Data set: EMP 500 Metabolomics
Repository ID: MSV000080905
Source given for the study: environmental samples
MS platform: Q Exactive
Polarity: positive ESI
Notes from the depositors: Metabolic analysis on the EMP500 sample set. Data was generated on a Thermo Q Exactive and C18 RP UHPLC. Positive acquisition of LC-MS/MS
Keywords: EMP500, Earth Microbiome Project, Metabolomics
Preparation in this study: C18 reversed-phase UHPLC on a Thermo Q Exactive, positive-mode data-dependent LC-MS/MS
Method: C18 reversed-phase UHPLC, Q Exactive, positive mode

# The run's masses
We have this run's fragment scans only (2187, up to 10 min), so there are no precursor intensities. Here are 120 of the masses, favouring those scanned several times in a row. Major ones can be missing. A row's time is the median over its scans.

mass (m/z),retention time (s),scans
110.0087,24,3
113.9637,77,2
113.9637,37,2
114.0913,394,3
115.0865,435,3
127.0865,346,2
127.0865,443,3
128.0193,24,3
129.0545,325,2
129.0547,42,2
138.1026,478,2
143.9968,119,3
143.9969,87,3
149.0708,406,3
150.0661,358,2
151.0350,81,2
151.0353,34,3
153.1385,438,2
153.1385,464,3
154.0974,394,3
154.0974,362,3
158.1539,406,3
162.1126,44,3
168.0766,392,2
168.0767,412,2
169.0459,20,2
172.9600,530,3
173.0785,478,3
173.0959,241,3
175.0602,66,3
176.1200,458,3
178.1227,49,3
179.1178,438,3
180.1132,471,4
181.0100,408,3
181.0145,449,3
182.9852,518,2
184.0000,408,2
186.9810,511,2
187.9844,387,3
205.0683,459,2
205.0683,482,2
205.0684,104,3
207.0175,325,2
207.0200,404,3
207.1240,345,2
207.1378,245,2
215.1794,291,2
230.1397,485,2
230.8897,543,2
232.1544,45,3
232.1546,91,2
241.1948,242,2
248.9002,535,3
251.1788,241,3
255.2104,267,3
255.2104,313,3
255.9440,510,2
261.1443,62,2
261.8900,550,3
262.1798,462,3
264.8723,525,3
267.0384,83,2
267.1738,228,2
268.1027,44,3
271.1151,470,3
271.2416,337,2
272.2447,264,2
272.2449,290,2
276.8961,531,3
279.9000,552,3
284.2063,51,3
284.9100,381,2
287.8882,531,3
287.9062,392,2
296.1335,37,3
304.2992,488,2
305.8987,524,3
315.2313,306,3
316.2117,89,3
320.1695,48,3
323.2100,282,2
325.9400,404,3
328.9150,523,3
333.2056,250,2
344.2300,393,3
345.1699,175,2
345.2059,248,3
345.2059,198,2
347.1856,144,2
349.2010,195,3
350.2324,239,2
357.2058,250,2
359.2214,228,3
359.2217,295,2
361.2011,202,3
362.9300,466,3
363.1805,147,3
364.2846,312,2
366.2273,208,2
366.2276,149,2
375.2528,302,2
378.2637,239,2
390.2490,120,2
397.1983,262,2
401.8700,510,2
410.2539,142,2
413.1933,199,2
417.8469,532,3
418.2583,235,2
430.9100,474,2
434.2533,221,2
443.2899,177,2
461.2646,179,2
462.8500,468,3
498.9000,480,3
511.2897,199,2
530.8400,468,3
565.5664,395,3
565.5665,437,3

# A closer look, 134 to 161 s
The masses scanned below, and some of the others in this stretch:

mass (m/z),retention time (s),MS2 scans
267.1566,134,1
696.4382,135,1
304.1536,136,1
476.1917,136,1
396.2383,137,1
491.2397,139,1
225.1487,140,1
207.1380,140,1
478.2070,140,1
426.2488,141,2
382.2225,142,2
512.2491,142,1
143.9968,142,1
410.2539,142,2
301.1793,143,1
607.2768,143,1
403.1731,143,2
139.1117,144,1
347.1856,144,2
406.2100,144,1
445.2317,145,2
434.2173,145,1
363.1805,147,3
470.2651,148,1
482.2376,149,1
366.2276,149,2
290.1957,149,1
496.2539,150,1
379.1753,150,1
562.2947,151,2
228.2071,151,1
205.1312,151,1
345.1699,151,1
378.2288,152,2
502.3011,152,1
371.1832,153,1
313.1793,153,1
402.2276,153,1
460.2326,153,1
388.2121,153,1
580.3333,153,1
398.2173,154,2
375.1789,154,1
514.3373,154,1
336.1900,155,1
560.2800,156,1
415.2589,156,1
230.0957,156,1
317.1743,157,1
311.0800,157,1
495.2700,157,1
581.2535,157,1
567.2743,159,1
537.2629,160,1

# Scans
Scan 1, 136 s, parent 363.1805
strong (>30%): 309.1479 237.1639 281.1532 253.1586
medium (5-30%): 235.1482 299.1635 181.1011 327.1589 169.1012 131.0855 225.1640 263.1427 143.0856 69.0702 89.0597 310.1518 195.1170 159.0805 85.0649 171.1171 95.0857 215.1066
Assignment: Ion C20H27O6+, likely [M+H]+ of C20H26O6; structure open. Estimated probability 0.94.

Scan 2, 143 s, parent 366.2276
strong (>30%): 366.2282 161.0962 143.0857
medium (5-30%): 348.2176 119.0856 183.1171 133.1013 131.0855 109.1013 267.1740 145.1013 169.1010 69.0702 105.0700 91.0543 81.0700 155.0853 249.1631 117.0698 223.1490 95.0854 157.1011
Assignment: Composition C20H32NO5+; not identified further. Estimated probability 1.00.

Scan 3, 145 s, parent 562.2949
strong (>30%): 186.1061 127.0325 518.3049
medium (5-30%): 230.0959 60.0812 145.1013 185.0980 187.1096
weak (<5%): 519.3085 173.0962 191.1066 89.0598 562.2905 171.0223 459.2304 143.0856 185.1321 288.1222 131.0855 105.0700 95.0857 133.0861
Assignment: Mass differences fit CO2 to 518.3049. Low-mass fragments fit 145.1013 C11H13+, 60.0812 C3H10N+. No formula scored well. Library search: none.

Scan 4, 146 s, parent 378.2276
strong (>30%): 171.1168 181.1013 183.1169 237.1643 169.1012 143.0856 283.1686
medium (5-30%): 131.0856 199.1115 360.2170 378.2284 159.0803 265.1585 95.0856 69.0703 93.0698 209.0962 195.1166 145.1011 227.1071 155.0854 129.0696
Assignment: Composition C21H32NO5+; not identified further. Estimated probability 0.99.

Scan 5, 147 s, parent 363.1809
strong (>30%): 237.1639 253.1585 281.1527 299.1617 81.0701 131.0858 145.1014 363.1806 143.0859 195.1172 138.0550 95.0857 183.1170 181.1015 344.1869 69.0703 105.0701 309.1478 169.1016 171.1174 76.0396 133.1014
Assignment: Mass differences fit C6H12O6 to 183.1170. Ion C20H27O6+, likely [M+H]+ of C20H26O6; structure open. Estimated probability 0.89.

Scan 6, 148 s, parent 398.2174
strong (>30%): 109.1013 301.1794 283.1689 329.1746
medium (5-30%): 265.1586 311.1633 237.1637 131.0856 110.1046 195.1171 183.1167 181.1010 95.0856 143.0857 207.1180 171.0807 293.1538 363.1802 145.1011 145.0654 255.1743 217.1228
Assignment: Ion C20H32NO7+, likely [M+NH4]+ of C20H28O7; structure open. Estimated probability 0.99.

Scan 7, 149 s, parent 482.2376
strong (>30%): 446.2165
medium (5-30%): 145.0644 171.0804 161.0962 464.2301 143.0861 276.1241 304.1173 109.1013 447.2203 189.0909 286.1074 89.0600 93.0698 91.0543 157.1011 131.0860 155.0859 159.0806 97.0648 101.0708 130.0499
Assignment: The ion is best explained as C24H36NO9+.

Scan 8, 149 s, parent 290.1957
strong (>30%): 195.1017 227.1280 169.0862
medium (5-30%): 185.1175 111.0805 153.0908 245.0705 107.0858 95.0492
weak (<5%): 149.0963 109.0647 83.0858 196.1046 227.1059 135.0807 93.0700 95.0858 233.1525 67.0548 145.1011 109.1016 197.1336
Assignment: Ion C14H28NO5+, likely [M+NH4]+ of C14H24O5; structure open. Estimated probability 0.97.

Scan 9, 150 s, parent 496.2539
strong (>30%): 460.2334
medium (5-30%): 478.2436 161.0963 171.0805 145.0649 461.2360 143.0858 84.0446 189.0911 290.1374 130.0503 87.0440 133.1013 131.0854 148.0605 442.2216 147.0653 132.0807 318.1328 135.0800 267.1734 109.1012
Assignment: Composition C25H38NO9+; not identified further. Estimated probability 0.97.

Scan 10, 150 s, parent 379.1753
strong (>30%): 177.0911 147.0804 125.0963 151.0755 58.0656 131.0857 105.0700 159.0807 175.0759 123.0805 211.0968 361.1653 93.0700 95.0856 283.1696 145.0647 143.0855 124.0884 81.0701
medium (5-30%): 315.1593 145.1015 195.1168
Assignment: Mass differences fit H2O to 361.1653, CH2O2 + H2O to 315.1593. Low-mass fragments fit 131.0857 C10H11+, 125.0963 C8H13O+, 123.0805 C8H11O+, 105.0700 C8H9+, 58.0656 C3H8N+. Tentative formulas, best first: C21H23N4O3+, score 0.30. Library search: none.

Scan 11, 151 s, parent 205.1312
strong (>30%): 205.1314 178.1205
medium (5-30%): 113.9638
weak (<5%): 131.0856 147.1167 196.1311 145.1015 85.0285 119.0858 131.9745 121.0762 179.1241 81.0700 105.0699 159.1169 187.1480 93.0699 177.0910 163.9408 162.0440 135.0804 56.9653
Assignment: Composition C10H18N2NaO+; not identified further. Estimated probability 0.94.

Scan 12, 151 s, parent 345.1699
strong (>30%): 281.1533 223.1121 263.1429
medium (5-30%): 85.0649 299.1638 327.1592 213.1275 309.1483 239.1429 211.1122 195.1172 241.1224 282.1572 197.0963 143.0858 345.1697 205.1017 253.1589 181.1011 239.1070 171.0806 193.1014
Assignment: This mass peaks at the same time as that of scan 1, and together they fit one molecule, C20H26O6, as [M+H]+ there and [M+H-H2O]+ here. The ion is then C20H25O5+.

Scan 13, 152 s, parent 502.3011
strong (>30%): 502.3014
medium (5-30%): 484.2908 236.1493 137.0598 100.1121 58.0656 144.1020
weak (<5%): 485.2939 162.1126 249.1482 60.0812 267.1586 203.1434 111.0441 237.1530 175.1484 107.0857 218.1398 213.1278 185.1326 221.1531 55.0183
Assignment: Mass differences fit H2O to 484.2908. Best ion formula, uncertain: C25H44NO9+. Estimated probability 0.64.

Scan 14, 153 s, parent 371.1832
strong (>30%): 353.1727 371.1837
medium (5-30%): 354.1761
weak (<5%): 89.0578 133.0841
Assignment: Mass differences fit H2O to 353.1727. Ion C20H28NaO5+, likely [M+Na]+ of C20H28O5; structure open. Estimated probability 0.89.

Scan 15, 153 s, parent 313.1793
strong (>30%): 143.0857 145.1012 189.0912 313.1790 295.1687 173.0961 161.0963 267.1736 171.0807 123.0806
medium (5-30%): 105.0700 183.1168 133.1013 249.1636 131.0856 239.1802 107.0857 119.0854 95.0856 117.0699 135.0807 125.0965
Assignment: Composition C20H25O3+; not identified further. Estimated probability 1.00.

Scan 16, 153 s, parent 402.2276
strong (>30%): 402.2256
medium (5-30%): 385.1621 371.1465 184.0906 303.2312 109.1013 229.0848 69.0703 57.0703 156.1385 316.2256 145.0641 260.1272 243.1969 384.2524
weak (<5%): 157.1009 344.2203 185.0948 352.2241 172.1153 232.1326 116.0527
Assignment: Low-mass fragments fit 157.1009 C12H13+, 156.1385 C9H18NO+, 109.1013 C8H13+, 69.0703 C5H9+, 57.0703 C4H9+. No formula scored well. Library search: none.

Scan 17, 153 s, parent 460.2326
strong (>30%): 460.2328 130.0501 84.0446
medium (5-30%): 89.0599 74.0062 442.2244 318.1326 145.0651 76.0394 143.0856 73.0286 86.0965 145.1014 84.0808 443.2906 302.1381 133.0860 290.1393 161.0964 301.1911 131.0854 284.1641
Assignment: Best ion formula, uncertain: C25H34NO7+. Estimated probability 0.83.

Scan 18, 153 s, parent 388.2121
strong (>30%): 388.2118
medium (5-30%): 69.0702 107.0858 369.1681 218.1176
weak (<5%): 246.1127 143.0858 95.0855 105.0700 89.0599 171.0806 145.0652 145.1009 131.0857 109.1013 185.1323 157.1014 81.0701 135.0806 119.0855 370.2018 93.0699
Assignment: Composition C22H30NO5+; not identified further. Estimated probability 0.94.

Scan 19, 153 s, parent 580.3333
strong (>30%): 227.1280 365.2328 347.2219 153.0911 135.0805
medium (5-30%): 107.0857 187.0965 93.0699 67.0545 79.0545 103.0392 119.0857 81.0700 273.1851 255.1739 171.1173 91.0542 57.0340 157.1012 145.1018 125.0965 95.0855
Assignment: Ion C27H50NO12+, likely [M+NH4]+ of C27H46O12; structure open. A better scan would help confirm this. Estimated probability 0.84.

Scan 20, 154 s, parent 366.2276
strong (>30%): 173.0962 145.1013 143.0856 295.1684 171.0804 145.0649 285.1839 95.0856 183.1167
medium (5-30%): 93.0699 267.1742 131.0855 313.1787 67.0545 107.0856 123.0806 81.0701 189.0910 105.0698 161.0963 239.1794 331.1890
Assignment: Elutes with scan 14, and together they fit one molecule, C20H28O5, as [M+Na]+ there and [M+NH4]+ here. So this ion is probably C20H32NO5+.

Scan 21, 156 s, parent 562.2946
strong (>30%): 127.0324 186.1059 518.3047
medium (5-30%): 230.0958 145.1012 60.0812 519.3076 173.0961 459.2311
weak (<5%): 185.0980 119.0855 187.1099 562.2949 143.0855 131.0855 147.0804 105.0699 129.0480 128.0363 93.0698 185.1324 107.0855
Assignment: Mass differences fit CO2 to 518.3047. Low-mass fragments fit 145.1012 C11H13+, 60.0812 C3H10N+. No formula scored well. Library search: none.

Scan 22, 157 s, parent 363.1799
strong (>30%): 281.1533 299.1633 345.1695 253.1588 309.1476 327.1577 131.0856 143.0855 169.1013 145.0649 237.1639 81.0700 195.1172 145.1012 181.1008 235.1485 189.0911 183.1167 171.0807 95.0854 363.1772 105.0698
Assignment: Ion C20H27O6+, likely [M+H]+ of C20H26O6; structure open. Estimated probability 0.84.

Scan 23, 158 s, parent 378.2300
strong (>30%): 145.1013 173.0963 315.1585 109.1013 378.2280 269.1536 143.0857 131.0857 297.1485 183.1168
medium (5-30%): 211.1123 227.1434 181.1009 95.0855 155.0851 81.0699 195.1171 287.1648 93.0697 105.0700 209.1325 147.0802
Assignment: Low-mass fragments fit 145.1013 C11H13+, 143.0857 C11H11+, 131.0857 C10H11+, 109.1013 C8H13+, 95.0855 C7H11+. No formula scored well. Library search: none.

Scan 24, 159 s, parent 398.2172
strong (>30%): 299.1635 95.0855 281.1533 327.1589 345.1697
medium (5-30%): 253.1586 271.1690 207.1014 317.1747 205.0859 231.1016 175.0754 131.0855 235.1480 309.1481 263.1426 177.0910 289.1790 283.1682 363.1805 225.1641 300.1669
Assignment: Ion C20H32NO7+, likely [M+NH4]+ of C20H28O7; structure open. Estimated probability 0.99.

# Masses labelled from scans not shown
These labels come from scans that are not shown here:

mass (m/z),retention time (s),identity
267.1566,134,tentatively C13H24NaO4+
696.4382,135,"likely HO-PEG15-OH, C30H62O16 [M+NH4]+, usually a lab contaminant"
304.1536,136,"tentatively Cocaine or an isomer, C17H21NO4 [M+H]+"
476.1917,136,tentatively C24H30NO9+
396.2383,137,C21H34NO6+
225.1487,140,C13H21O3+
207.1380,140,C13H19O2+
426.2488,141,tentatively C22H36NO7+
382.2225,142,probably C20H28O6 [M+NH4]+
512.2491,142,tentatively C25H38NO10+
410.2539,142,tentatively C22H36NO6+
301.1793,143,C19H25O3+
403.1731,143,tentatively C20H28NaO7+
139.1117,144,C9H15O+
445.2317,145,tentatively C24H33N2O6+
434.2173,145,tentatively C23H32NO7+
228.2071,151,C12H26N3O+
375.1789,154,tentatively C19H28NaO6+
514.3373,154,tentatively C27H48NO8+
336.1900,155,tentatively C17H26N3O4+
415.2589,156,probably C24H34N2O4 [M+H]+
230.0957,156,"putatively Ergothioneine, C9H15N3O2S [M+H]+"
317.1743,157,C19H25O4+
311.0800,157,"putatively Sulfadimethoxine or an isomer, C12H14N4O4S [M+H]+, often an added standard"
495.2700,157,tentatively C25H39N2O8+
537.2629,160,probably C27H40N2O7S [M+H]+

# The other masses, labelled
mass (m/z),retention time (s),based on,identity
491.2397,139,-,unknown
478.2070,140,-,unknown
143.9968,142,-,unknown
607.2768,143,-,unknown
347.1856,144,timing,probably [M+H-H2O]+ of the molecule that gives 382.2225 (C20H28O6)
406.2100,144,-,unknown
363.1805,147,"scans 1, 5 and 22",probably C20H26O6 [M+H]+
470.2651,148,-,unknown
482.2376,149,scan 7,C24H36NO9+
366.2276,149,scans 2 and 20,probably C20H28O5 [M+NH4]+
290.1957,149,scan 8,probably C14H24O5 [M+NH4]+
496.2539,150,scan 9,C25H38NO9+
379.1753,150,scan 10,unknown
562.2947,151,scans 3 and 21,unknown
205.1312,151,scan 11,C10H18N2NaO+
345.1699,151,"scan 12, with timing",probably [M+H-H2O]+ of the molecule that gives 363.1805 (C20H26O6)
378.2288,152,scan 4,C21H32NO5+
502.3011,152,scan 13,tentatively C25H44NO9+
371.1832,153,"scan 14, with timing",probably [M+Na]+ of the molecule that gives 366.2276 (C20H28O5)
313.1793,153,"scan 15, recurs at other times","C20H25O3+ (perhaps background, or a peak's tail)"
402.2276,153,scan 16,unknown
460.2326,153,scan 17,tentatively C25H34NO7+
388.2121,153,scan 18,C22H30NO5+
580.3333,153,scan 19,probably C27H46O12 [M+NH4]+
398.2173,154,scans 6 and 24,probably C20H28O7 [M+NH4]+
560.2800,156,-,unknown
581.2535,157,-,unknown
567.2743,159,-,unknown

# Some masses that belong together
- At 142 s, 2 masses probably come from one molecule, C20H28O6: 382.2225 [M+NH4]+ and 347.1856 [M+H-H2O]+.
- At 147 s, 2 masses probably come from one molecule, C20H26O6: 363.1805 [M+H]+ and 345.1699 [M+H-H2O]+.
- At 149 s, 2 masses probably come from one molecule, C20H28O5: 366.2276 [M+NH4]+ and 371.1832 [M+Na]+.